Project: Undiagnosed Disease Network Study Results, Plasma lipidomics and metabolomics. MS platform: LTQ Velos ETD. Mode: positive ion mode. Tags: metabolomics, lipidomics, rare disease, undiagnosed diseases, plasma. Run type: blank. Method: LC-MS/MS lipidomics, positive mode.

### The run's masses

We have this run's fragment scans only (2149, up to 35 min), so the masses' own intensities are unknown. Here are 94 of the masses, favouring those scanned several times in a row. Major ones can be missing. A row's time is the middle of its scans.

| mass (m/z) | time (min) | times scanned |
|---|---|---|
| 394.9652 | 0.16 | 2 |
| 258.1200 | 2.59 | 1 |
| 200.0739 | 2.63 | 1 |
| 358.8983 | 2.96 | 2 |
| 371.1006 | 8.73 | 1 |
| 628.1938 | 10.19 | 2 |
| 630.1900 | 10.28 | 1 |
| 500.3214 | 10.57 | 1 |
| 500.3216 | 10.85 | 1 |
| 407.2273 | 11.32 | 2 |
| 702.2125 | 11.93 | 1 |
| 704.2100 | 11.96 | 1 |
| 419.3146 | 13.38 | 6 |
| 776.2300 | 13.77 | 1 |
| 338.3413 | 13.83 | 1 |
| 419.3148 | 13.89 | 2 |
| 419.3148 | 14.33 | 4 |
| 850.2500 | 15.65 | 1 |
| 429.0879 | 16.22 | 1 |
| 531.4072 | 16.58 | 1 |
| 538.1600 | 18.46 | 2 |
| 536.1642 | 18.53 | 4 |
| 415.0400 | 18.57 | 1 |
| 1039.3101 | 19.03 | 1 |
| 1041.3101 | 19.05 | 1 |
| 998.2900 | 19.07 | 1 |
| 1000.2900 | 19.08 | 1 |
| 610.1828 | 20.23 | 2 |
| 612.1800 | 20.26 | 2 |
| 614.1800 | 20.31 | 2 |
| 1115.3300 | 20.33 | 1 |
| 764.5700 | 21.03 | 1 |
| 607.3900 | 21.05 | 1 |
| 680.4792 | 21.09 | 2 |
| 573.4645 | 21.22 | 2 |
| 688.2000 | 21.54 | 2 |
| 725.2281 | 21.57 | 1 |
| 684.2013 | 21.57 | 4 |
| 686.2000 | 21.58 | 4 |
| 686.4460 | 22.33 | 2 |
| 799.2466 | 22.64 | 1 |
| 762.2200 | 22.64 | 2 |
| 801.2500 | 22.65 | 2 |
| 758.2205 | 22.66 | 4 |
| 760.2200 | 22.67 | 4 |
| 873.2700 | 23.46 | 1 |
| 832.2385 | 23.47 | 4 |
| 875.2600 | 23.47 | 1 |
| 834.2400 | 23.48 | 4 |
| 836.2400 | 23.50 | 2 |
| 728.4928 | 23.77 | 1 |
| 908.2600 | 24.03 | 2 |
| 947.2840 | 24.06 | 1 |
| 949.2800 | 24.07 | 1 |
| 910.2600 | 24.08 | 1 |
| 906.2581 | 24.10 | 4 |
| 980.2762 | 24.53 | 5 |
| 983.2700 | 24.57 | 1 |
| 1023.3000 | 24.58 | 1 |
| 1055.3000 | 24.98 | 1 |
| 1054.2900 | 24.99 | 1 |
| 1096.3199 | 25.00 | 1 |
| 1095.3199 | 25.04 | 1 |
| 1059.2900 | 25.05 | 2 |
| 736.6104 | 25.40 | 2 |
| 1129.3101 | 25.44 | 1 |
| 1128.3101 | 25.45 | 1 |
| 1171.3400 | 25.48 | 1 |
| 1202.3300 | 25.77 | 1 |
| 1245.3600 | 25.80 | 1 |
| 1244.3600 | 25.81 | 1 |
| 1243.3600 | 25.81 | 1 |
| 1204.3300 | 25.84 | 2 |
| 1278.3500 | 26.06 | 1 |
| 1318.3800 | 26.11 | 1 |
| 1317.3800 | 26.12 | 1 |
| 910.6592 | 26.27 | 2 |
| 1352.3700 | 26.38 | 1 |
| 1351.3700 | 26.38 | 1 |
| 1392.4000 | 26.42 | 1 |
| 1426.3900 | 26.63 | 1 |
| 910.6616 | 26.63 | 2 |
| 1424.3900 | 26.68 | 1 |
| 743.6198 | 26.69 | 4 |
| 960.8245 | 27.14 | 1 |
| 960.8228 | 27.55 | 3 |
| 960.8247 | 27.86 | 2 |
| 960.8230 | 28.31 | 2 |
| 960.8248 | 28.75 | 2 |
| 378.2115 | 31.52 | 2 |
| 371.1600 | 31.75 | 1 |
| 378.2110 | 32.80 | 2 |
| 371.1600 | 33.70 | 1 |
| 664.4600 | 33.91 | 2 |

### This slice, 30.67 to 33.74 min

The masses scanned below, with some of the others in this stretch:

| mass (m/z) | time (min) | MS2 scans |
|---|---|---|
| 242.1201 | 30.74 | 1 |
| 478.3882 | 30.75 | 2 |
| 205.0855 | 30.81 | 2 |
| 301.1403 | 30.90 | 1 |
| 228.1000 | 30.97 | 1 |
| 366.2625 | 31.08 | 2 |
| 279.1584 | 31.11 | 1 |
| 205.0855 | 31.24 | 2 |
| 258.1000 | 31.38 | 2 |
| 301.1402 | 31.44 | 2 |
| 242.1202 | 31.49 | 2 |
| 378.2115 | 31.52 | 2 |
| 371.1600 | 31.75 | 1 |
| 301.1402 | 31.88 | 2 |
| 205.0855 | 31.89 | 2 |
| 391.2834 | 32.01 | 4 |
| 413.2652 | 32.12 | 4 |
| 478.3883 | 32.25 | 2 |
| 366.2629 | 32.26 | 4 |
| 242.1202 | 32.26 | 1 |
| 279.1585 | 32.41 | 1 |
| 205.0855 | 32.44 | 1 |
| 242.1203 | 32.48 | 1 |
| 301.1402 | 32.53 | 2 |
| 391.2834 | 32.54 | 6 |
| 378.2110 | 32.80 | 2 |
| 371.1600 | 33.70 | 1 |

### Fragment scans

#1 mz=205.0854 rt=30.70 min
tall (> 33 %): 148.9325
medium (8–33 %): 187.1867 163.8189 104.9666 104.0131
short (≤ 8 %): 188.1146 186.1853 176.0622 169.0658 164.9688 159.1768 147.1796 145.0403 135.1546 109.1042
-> Best ion formula, uncertain: C12H13O3+. A better scan would help confirm this. Much of the strong signal is not assigned to this ion.

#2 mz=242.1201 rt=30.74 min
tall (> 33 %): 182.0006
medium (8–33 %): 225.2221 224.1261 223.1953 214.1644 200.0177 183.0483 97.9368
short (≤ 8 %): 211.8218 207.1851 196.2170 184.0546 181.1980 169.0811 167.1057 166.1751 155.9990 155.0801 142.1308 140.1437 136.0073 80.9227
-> Best ion formula, uncertain: C12H20NO2S+. A better scan would help confirm this. Much of the strong signal is not assigned to this ion.

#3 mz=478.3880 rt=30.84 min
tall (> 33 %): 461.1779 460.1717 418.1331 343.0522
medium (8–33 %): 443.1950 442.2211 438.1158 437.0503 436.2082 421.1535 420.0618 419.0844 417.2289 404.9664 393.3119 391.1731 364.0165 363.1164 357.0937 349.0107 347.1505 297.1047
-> Best ion formula, uncertain: C29H52NO4+. A better scan would help confirm this. Much of the strong signal is not assigned to this ion.

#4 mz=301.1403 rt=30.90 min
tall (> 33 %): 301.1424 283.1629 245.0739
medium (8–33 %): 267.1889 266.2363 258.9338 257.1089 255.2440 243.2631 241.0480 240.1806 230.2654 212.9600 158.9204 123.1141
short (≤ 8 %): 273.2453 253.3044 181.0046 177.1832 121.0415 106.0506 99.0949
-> Best ion formula, uncertain: C16H22NaO4+. A better scan would help confirm this. Much of the strong signal is not assigned to this ion.

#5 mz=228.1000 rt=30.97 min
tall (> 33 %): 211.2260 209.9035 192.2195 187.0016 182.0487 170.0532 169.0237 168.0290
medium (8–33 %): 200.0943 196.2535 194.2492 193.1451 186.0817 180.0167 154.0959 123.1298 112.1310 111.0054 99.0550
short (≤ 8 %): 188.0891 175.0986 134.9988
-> No formula scored well. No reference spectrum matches.

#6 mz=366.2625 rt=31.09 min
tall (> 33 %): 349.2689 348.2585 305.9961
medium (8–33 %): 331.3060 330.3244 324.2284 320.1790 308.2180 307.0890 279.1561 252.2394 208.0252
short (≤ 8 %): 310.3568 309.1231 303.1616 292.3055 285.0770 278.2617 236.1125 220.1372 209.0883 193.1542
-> Best ion formula, uncertain: C21H36NO4+. Much of the strong signal is not assigned to this ion.

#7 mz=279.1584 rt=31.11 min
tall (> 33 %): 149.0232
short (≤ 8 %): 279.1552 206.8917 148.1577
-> Ion C16H23O4+, likely [M+H]+ of C16H22O4; structure open. (p = 0.84). Class: Benzene and substituted derivatives.
Ranked candidates for C16H22O4 [M+H]+:
Dibutyl phthalate, CCCCOC(=O)c1ccccc1C(=O)OCCCC, p=0.26
Octyl hydrogen phthalate, CCCCCCCCOC(=O)c1ccccc1C(=O)O, p=0.06
Diisobutyl phthalate, CC(C)COC(=O)c1ccccc1C(=O)OCC(C)C, p=0.06
other, p=0.62
Peak formulas, by exact mass:
149.0232 C8H5O3+

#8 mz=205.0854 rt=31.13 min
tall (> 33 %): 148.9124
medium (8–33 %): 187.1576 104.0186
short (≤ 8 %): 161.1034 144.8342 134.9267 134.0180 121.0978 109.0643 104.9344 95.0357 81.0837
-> Best ion formula, uncertain: C12H13O3+. A better scan would help confirm this. Much of the strong signal is not assigned to this ion.

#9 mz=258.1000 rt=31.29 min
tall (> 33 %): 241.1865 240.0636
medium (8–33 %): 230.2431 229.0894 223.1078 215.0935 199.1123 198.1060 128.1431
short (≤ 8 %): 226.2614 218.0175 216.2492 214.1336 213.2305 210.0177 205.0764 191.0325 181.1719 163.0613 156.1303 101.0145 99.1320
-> Losses from the precursor: HNCO to 215.0935. No formula scored well. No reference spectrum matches.

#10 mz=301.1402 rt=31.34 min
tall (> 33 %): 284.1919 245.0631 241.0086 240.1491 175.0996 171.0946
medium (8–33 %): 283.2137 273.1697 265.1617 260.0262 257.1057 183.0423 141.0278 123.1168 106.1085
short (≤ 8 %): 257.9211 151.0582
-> Best ion formula, uncertain: C16H22NaO4+. A better scan would help confirm this.

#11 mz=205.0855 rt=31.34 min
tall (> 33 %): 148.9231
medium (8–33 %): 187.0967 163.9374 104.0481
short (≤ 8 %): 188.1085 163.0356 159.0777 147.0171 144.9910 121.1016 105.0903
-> Best ion formula, uncertain: C12H13O3+. A better scan would help confirm this. Much of the strong signal is not assigned to this ion.

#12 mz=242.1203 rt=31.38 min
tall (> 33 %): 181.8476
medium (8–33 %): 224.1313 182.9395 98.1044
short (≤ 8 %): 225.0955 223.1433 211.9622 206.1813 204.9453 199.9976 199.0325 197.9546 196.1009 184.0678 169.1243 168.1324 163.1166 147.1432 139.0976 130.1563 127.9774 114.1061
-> Best ion formula, uncertain: C12H20NO2S+. A better scan would help confirm this. Much of the strong signal is not assigned to this ion.

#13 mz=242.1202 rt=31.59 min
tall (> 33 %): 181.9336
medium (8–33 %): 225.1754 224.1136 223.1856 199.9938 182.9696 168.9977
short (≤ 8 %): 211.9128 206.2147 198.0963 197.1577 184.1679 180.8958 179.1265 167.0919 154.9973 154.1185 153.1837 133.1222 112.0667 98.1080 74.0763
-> Best ion formula, uncertain: C12H20NO2S+. A better scan would help confirm this. Much of the strong signal is not assigned to this ion.

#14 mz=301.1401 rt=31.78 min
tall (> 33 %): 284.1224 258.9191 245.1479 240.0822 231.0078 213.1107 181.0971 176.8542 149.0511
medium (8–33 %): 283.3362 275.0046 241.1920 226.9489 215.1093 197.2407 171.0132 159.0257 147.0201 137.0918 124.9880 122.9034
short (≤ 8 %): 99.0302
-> Best ion formula, uncertain: C16H22NaO4+. A better scan would help confirm this.

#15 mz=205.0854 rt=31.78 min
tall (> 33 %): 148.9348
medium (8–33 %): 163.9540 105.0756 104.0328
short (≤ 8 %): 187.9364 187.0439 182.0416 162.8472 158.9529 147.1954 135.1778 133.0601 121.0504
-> Best ion formula, uncertain: C12H13O3+. A better scan would help confirm this. Much of the strong signal is not assigned to this ion.

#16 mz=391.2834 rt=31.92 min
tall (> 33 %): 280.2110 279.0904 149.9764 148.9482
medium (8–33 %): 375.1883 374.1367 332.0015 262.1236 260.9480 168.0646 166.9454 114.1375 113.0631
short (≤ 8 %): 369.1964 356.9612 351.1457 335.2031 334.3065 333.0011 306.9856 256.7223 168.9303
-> Best ion formula, uncertain: C24H39O4+. A better scan would help confirm this. Much of the strong signal is not assigned to this ion.

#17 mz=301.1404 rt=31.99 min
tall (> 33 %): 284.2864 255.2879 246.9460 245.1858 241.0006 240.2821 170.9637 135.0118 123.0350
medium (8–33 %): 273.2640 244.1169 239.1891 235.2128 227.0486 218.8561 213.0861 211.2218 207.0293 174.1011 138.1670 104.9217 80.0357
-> Best ion formula, uncertain: C16H22NaO4+. A better scan would help confirm this.

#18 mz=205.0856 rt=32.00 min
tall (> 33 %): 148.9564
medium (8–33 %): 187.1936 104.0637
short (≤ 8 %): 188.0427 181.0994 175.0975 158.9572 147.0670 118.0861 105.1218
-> The ion is C12H13O3+. A better scan would help confirm this. Much of the strong signal is not assigned to this ion.

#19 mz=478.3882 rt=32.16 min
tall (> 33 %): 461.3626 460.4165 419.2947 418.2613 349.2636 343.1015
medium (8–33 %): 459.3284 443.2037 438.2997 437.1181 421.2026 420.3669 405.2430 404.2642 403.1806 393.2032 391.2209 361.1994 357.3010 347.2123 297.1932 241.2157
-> Best ion formula, uncertain: C29H52NO4+. Much of the strong signal is not assigned to this ion.

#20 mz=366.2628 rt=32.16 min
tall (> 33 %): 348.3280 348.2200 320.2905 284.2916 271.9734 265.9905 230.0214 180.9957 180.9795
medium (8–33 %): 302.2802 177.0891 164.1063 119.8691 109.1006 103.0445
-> Best ion formula, uncertain: C21H36NO4+. A better scan would help confirm this.

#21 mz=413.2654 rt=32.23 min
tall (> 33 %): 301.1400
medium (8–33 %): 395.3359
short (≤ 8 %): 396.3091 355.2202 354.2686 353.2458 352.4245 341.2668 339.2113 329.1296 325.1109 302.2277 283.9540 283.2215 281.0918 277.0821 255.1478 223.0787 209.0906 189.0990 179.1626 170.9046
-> Ion C24H38NaO4+, likely [M+Na]+ of C24H38O4; structure open. (p = 0.79). Class: Benzene and substituted derivatives.
Ranked candidates for C24H38O4 [M+Na]+:
Dioctyl Phthalate, CCCCCCCCOC(=O)c1ccccc1C(=O)OCCCCCCCC, p=0.08
Diisooctyl phthalate, CC(C)CCCCCOC(=O)c1ccccc1C(=O)OCCCCCC(C)C, p=0.08
other, p=0.84
Peak formulas, by exact mass:
301.1400 C16H22NaO4+
353.2458 C22H34NaO2+

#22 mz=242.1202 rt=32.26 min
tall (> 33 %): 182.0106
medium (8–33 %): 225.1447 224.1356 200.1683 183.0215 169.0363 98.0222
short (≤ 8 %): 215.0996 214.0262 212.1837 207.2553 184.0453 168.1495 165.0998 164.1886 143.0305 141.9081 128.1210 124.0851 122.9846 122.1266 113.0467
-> Best ion formula, uncertain: C12H20NO2S+. A better scan would help confirm this. Much of the strong signal is not assigned to this ion.

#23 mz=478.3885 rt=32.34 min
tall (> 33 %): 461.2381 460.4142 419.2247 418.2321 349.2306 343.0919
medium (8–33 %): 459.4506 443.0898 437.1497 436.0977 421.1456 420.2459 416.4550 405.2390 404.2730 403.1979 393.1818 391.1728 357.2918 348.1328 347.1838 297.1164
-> Best ion formula, uncertain: C29H52NO4+. Much of the strong signal is not assigned to this ion.

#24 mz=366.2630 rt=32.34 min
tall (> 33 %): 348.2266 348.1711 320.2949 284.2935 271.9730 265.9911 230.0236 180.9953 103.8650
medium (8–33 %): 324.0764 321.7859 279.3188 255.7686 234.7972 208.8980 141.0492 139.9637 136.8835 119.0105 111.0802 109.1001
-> Best ion formula, uncertain: C21H36NO4+. A better scan would help confirm this.

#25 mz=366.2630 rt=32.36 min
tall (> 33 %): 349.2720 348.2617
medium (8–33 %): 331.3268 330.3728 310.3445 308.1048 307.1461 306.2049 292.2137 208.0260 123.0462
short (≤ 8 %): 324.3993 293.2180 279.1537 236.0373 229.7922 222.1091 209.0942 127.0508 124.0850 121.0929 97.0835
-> Best ion formula, uncertain: C21H36NO4+. A better scan would help confirm this. Much of the strong signal is not assigned to this ion.

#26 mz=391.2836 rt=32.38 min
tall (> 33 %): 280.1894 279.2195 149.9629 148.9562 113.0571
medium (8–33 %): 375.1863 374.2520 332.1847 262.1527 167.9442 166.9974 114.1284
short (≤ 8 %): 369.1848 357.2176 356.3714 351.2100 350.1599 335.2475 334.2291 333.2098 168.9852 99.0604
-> Best ion formula, uncertain: C24H39O4+. A better scan would help confirm this. Much of the strong signal is not assigned to this ion.

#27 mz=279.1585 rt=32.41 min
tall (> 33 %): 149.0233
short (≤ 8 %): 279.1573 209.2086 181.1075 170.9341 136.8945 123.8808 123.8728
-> Ion C16H23O4+, likely [M+H]+ of C16H22O4; structure open. (p = 0.95). Class: Benzene and substituted derivatives.
Ranked candidates for C16H22O4 [M+H]+:
Octyl hydrogen phthalate, CCCCCCCCOC(=O)c1ccccc1C(=O)O, p=0.22
Dibutyl phthalate, CCCCOC(=O)c1ccccc1C(=O)OCCCC, p=0.07
Diisobutyl phthalate, CC(C)COC(=O)c1ccccc1C(=O)OCC(C)C, p=0.06
other, p=0.65
Peak formulas, by exact mass:
149.0233 C8H5O3+
279.1573 C16H23O4+ (precursor)

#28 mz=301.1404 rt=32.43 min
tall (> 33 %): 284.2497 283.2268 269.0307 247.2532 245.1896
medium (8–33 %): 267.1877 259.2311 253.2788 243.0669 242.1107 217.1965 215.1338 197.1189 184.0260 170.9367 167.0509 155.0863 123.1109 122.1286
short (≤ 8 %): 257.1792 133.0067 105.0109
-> Best ion formula, uncertain: C16H22NaO4+. A better scan would help confirm this.

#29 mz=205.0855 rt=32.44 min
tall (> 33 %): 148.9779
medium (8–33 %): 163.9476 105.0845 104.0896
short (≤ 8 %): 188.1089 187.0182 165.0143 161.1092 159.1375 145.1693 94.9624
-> Best ion formula, uncertain: C12H13O3+. A better scan would help confirm this. Much of the strong signal is not assigned to this ion.

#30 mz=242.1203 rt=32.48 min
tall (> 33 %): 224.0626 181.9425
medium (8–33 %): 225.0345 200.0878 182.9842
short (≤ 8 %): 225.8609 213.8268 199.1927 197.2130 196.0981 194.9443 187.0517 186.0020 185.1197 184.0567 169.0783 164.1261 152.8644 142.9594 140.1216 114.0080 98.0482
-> Best ion formula, uncertain: C12H20NO2S+. A better scan would help confirm this. Much of the strong signal is not assigned to this ion.

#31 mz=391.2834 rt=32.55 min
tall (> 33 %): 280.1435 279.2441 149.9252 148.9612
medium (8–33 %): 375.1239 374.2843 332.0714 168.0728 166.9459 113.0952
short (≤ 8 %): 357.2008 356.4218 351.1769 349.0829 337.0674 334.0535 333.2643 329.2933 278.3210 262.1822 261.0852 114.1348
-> Best ion formula, uncertain: C24H39O4+. Much of the strong signal is not assigned to this ion.

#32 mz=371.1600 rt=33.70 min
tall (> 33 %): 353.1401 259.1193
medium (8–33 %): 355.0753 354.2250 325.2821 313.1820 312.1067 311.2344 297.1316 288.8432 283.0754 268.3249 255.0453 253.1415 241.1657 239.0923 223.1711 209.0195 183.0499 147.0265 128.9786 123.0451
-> Best ion formula, uncertain: C20H23N2O5+. Much of the strong signal is not assigned to this ion.

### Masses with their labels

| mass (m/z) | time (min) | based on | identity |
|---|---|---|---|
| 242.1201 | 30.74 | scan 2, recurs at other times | tentatively C12H20NO2S+ (the spectrum may be mixed) (perhaps background, or a peak's tail) |
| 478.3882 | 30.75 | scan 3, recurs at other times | tentatively C29H52NO4+ (the spectrum may be mixed) (perhaps background, or a peak's tail) |
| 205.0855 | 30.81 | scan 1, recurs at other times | tentatively C12H13O3+ (the spectrum may be mixed) (perhaps background, or a peak's tail) |
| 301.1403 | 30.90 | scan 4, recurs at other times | tentatively C16H22NaO4+ (the spectrum may be mixed) (perhaps background, or a peak's tail) |
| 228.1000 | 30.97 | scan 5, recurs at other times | unknown (perhaps background, or a peak's tail) |
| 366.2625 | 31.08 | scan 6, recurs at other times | tentatively C21H36NO4+ (the spectrum may be mixed) (perhaps background, or a peak's tail) |
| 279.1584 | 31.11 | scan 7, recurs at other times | probably C16H22O4 [M+H]+ (perhaps background, or a peak's tail) |
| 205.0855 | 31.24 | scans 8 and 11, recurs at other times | tentatively C12H13O3+ (the spectrum may be mixed) (perhaps background, or a peak's tail) |
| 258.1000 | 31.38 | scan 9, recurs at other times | unknown (perhaps background, or a peak's tail) |
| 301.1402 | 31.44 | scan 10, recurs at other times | tentatively C16H22NaO4+ (perhaps background, or a peak's tail) |
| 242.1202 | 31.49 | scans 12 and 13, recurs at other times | tentatively C12H20NO2S+ (the spectrum may be mixed) (perhaps background, or a peak's tail) |
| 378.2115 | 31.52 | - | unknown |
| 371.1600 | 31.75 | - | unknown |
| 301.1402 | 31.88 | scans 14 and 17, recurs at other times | tentatively C16H22NaO4+ (perhaps background, or a peak's tail) |
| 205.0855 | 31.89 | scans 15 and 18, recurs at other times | tentatively C12H13O3+ (the spectrum may be mixed) (perhaps background, or a peak's tail) |
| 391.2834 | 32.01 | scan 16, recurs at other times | tentatively C24H39O4+ (the spectrum may be mixed) (perhaps background, or a peak's tail) |
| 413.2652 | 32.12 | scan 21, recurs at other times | probably C24H38O4 [M+Na]+ (perhaps background, or a peak's tail) |
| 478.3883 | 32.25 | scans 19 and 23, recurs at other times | tentatively C29H52NO4+ (the spectrum may be mixed) (perhaps background, or a peak's tail) |
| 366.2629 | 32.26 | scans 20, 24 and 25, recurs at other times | tentatively C21H36NO4+ (perhaps background, or a peak's tail) |
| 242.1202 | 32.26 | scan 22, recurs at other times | tentatively C12H20NO2S+ (the spectrum may be mixed) (perhaps background, or a peak's tail) |
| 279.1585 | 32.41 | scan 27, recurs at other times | probably C16H22O4 [M+H]+ (perhaps background, or a peak's tail) |
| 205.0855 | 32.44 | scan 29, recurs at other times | tentatively C12H13O3+ (the spectrum may be mixed) (perhaps background, or a peak's tail) |
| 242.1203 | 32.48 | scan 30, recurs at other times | tentatively C12H20NO2S+ (the spectrum may be mixed) (perhaps background, or a peak's tail) |
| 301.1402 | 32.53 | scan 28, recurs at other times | tentatively C16H22NaO4+ (perhaps background, or a peak's tail) |
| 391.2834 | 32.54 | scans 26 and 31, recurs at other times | tentatively C24H39O4+ (the spectrum may be mixed) (perhaps background, or a peak's tail) |
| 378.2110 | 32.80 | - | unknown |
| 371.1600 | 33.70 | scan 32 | tentatively C20H23N2O5+ (the spectrum may be mixed) |